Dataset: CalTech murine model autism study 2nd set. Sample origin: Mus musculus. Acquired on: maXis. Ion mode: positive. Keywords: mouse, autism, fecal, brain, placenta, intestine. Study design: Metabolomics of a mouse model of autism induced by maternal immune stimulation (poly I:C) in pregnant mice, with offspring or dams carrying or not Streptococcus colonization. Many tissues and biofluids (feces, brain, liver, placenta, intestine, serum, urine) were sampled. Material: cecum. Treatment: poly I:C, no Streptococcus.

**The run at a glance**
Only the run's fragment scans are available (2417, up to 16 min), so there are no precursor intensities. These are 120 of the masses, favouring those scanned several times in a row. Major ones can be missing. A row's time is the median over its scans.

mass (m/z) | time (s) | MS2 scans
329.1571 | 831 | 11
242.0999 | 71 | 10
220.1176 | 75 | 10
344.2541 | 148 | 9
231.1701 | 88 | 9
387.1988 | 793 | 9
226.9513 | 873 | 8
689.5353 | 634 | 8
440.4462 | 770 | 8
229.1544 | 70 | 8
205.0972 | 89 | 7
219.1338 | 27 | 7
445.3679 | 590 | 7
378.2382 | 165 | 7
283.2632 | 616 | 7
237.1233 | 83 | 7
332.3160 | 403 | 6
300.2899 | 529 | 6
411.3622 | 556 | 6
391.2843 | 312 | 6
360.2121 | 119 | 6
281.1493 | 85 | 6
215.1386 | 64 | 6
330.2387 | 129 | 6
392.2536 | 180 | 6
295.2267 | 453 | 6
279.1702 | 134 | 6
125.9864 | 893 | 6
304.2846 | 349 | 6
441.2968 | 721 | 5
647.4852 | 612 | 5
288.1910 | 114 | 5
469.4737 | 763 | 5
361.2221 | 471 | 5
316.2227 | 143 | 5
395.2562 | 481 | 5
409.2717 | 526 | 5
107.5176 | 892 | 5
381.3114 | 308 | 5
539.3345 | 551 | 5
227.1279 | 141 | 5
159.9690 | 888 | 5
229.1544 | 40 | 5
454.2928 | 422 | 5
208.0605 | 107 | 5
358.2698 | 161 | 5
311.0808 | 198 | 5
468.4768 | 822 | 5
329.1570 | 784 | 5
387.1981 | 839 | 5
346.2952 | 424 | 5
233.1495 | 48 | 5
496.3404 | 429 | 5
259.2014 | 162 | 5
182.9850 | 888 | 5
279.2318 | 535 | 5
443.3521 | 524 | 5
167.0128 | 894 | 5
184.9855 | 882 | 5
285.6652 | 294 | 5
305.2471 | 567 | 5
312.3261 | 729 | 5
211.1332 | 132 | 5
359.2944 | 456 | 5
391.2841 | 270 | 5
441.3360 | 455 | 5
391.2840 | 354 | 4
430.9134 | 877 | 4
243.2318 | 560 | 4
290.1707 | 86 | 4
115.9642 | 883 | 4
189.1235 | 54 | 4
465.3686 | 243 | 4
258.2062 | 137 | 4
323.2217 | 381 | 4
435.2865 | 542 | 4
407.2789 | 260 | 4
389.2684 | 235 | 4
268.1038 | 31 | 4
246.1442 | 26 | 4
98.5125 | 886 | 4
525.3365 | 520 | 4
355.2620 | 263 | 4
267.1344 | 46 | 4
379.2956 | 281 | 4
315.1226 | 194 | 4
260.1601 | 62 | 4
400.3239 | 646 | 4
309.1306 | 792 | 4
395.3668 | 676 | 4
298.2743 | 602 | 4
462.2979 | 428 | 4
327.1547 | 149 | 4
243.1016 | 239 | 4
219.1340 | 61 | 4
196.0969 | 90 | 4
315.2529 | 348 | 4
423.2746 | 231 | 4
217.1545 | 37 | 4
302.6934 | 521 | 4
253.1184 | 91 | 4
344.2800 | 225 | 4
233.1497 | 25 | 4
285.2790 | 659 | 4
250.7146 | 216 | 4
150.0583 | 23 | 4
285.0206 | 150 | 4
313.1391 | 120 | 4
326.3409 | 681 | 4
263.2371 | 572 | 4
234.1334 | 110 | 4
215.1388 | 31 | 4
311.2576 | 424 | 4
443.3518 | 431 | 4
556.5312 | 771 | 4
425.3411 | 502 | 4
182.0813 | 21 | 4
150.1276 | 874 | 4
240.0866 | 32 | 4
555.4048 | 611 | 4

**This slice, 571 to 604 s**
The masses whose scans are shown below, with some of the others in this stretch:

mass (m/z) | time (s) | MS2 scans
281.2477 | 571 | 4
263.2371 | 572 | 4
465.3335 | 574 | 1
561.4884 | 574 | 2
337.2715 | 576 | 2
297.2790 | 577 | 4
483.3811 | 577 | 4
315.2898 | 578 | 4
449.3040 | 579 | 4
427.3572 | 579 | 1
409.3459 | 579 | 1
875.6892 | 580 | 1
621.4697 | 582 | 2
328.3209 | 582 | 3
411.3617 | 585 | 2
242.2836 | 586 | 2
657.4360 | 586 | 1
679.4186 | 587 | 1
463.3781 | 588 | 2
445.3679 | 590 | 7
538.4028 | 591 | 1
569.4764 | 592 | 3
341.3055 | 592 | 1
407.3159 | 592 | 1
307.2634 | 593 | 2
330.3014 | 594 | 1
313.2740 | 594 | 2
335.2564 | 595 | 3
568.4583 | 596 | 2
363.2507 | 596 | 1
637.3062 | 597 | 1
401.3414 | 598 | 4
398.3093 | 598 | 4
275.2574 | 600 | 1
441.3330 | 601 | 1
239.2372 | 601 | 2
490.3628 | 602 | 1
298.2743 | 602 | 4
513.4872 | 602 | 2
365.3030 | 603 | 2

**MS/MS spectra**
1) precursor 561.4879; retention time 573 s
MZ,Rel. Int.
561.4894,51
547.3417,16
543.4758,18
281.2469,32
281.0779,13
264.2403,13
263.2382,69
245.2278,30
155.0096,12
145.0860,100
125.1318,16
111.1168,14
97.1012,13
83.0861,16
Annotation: Best ion formula, uncertain: C36H65O4+. A better scan would help confirm this.

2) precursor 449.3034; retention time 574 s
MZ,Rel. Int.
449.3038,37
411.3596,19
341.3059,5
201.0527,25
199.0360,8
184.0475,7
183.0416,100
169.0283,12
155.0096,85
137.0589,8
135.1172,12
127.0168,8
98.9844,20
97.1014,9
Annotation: Best ion formula, uncertain: C23H46O6P+.
Chance of each structure for C23H45O6P [M+H]+:
  CCCCCC=CCC=CCCCCCCCCOCC(O)COP(=O)(O)OCC (in silico), p=0.10
  CCCCCCCCC=CCCCCCCCC1OCC(COP(=O)(OC)OC)O1, p=0.05
  something else, p=0.85

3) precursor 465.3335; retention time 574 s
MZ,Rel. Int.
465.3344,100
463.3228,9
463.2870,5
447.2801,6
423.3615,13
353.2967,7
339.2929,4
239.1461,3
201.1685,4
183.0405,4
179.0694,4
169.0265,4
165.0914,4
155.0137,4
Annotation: The ion is C29H46NaO3+. This ion alone may not settle the call.

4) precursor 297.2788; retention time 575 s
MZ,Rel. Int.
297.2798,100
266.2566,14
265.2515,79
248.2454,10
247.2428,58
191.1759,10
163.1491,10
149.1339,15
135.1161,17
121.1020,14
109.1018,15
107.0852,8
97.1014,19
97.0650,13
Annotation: The ion is C19H37O2+.

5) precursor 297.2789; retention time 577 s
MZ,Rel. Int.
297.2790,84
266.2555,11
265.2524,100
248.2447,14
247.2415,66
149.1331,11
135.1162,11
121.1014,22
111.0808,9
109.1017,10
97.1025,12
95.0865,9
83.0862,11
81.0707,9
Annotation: Losses from the precursor: CH4O to 265.2524. Likely the lipid FA 18:1 methyl ester (C19H36O2, [M+H]+).

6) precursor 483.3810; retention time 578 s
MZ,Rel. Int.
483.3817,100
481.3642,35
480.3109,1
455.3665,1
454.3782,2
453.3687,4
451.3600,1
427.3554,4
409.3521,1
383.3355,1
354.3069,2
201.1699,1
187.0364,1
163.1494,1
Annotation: Best ion formula, uncertain: C30H52NaO3+. A better scan would help confirm this.

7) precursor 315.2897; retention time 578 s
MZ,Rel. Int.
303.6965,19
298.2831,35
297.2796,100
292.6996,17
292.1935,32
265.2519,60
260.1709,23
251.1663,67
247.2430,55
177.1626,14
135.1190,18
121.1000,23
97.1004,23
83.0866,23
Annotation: Losses from the precursor: H2O to 297.2796. Best ion formula, uncertain: C19H39O3+. This ion alone may not settle the call.

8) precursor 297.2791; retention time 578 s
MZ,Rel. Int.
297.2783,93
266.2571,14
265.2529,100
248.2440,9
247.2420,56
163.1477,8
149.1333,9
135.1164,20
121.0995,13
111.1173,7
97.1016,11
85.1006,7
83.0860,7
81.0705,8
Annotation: The ion is C19H37O2+. Likely class: Fatty Acyls.

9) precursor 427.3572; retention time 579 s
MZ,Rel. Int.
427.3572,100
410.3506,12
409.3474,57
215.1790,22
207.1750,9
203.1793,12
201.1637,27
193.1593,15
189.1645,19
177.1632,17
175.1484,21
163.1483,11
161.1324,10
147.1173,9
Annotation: The ion is C29H47O2+.

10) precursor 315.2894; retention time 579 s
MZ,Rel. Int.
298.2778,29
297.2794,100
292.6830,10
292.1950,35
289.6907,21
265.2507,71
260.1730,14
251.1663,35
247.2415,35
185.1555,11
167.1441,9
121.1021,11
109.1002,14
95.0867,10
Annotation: Losses from the precursor: H2O to 297.2794. C19H39O3+; most likely C19H38O3 as [M+H]+. No structure assigned.

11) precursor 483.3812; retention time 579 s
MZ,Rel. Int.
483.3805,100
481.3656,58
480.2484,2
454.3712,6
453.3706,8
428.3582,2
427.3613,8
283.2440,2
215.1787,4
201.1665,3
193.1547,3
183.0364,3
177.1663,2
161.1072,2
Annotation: Losses from the precursor: CH2O to 453.3706. Best ion formula, uncertain: C30H52NaO3+.

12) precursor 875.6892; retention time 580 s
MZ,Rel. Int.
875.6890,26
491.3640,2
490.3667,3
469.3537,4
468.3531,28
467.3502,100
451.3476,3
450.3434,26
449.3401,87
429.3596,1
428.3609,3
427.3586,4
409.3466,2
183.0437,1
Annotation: Best ion formula, uncertain: C58H92NaO4+. This ion alone may not settle the call.

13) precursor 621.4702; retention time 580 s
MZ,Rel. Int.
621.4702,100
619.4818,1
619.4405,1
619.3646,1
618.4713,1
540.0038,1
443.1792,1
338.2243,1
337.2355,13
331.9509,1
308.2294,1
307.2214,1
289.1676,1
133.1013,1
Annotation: Best ion formula, uncertain: C35H66NaO7+.

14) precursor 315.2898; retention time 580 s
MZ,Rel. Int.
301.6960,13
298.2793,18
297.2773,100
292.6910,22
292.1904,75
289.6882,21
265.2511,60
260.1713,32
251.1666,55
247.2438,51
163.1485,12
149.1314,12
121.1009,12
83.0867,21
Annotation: C19H39O3+; most likely C19H38O3 as [M+H]+. No structure assigned. Some main peaks are unassigned, so the spectrum may be mixed.

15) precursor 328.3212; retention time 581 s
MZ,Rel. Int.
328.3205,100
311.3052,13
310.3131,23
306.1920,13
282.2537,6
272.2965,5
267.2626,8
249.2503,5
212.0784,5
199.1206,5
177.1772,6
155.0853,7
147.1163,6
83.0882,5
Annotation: Best ion formula, uncertain: C20H42NO2+.

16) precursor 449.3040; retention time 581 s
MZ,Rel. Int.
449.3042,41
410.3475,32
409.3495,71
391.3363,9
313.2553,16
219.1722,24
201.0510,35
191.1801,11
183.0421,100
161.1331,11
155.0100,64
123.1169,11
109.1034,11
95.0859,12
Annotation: By mass alone: 123.1169 C9H15+, 95.0859 C7H11+.

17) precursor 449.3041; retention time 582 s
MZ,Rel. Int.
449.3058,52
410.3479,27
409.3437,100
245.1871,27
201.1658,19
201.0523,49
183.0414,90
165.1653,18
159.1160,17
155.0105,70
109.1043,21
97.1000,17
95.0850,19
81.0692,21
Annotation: By mass alone: 95.0850 C7H11+.

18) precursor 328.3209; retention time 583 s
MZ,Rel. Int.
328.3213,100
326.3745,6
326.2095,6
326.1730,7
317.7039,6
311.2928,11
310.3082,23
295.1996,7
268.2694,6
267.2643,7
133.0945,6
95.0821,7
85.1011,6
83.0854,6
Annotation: The ion is C20H42NO2+.

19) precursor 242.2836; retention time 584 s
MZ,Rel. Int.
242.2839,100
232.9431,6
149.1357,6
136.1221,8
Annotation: Best ion formula, uncertain: C16H36N+.

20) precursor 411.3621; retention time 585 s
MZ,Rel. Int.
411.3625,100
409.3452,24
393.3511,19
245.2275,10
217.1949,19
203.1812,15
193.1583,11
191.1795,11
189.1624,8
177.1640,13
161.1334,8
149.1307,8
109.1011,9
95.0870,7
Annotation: Losses from the precursor: H2O to 393.3511. C29H47O+; most likely C29H46O as [M+H]+. No structure assigned.

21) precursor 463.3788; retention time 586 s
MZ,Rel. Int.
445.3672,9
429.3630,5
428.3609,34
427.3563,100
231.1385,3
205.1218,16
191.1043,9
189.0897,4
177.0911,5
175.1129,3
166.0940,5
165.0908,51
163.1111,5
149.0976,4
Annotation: [M+H]+ of C29H50O4; a weak lead is Cc1c(C)c2c(c(C)c1O)CCC(C)(CCCC(C)CCCC(C)(O)CCCC(C)(C)O)O2 or something close to it. Likely class: Prenol lipids.
Chance of each structure for C29H50O4 [M+H]+:
  Cc1c(C)c2c(c(C)c1O)CCC(C)(CCCC(C)CCCC(C)(O)CCCC(C)(C)O)O2, p=0.37
  CC1=C(C)C(=O)C(CCC(C)(O)CCCC(C)CCCC(C)CCCC(C)(C)O)=C(C)C1=O, p=0.10
  Cc1c(C)c2c(c(C)c1O)CCC(C)(CCCC(C)CC(O)CC(C)CCCC(C)(C)O)O2, p=0.09
  Cc1c(C)c2c(c(C)c1O)CC(O)C(C)(CCCC(C)CCCC(C)CCCC(C)CO)O2 (in silico), p=0.04
  something else, p=0.40

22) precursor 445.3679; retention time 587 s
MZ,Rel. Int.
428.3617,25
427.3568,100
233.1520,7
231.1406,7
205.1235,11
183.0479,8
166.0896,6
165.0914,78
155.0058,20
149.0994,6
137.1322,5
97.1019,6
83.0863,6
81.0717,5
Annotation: Elutes with scan 21, and together they fit one molecule, C29H50O4, as [M+H]+ there and [M+H-H2O]+ here. So this ion is probably C29H49O3+.

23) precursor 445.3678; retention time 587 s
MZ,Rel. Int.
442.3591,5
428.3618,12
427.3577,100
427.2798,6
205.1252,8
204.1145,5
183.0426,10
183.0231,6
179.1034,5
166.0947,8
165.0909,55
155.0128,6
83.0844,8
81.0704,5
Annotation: Elutes with scan 21, and together they fit one molecule, C29H50O4, as [M+H]+ there and [M+H-H2O]+ here. The ion is then C29H49O3+.

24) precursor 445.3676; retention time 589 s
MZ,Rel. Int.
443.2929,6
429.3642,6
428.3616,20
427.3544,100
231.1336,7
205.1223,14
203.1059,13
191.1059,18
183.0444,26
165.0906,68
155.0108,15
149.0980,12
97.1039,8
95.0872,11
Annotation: Comes out with scan 21, and together they fit one molecule, C29H50O4, as [M+H]+ there and [M+H-H2O]+ here. The ion is then C29H49O3+.

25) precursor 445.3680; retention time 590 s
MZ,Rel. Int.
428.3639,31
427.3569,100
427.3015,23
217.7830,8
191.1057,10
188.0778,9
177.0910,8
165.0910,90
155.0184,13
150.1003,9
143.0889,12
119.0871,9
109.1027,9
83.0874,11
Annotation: Elutes with scan 21, and together they fit one molecule, C29H50O4, as [M+H]+ there and [M+H-H2O]+ here. The ion is then C29H49O3+.

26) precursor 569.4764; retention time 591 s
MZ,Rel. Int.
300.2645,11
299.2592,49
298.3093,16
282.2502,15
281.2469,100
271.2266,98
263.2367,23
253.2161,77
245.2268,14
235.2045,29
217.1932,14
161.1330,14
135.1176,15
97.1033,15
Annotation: Best ion formula, uncertain: C34H65O6+.

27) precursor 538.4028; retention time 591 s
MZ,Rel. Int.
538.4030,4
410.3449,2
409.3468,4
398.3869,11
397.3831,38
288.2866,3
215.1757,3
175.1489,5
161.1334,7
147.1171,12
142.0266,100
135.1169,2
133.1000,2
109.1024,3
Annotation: C31H57NO4P+; most likely C31H56NO4P as [M+H]+. No structure assigned. Likely class: Steroids and steroid derivatives.

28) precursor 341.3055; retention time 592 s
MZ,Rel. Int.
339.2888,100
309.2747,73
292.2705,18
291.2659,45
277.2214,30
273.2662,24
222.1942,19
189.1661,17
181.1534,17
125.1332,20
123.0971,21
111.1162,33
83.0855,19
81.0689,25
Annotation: Best ion formula, uncertain: C21H41O3+.

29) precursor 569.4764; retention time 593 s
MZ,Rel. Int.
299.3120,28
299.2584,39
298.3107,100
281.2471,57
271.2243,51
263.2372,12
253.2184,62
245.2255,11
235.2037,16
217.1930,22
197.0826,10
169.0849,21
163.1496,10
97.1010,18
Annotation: By mass alone: 97.1010 C7H13+.

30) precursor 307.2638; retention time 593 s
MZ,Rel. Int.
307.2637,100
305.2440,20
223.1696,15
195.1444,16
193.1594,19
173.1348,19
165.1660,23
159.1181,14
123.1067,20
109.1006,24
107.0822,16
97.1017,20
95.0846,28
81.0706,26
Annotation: The ion is C20H35O2+.

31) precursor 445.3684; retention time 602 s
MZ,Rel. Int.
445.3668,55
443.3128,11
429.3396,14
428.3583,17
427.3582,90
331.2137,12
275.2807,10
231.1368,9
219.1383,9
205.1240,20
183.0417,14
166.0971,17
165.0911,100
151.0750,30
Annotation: This mass peaks at the same time as that of scan 21, and the two masses fit one molecule, C29H50O4, as [M+H]+ there and [M+H-H2O]+ here. That would make the ion C29H49O3+.

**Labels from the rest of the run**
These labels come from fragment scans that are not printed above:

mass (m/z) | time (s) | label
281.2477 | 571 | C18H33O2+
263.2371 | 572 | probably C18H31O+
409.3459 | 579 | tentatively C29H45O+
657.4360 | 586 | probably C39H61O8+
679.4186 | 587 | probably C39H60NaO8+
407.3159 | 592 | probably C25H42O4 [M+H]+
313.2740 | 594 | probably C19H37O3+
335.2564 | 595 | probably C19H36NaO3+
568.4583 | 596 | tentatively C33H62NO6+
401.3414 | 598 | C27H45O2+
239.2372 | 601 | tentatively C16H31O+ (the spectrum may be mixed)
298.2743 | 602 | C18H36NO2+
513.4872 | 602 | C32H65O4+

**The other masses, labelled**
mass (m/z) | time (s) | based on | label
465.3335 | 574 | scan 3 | probably C29H46NaO3+
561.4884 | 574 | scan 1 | tentatively C36H65O4+
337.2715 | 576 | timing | probably [M+Na]+ of the molecule that gives 315.2898 (C19H38O3)
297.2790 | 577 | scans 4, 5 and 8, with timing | likely FA 18:1 methyl ester, C19H36O2 [M+H]+, though it may just be [M+H-H2O]+ of the molecule that gives 315.2898 (C19H38O3)
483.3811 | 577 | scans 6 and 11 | tentatively C30H52NaO3+
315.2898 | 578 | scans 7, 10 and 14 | probably C19H38O3 [M+H]+
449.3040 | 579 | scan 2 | tentatively C23H46O6P+
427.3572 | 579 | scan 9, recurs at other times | C29H47O2+ (perhaps background, or a peak's tail)
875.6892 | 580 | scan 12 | tentatively C58H92NaO4+
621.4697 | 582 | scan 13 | tentatively C35H66NaO7+
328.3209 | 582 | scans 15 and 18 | tentatively C20H42NO2+
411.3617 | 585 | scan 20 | probably C29H46O [M+H]+
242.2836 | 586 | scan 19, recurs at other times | tentatively C16H36N+ (perhaps background, or a peak's tail)
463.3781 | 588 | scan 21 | tentatively Cc1c(C)c2c(c(C)c1O)CCC(C)(CCCC(C)CCCC(C)(O)CCCC(C)(C)O)O2 or an isomer, C29H50O4 [M+H]+
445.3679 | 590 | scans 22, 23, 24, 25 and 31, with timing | probably [M+H-H2O]+ of the molecule that gives 463.3781 (C29H50O4)
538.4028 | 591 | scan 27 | probably C31H56NO4P [M+H]+
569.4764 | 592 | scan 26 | tentatively C34H65O6+
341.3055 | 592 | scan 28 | tentatively C21H41O3+
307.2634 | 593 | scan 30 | probably C20H35O2+
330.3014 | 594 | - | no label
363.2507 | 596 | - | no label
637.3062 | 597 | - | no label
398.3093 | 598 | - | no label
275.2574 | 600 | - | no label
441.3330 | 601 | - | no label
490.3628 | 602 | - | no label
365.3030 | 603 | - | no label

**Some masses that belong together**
- At 578 s, 2 masses probably come from one molecule, C19H38O3: 315.2898 [M+H]+ and 337.2715 [M+Na]+.
- At 588 s, 2 masses probably come from one molecule, tentatively Cc1c(C)c2c(c(C)c1O)CCC(C)(CCCC(C)CCCC(C)(O)CCCC(C)(C)O)O2 or an isomer (C29H50O4): 463.3781 [M+H]+ and 445.3679 [M+H-H2O]+.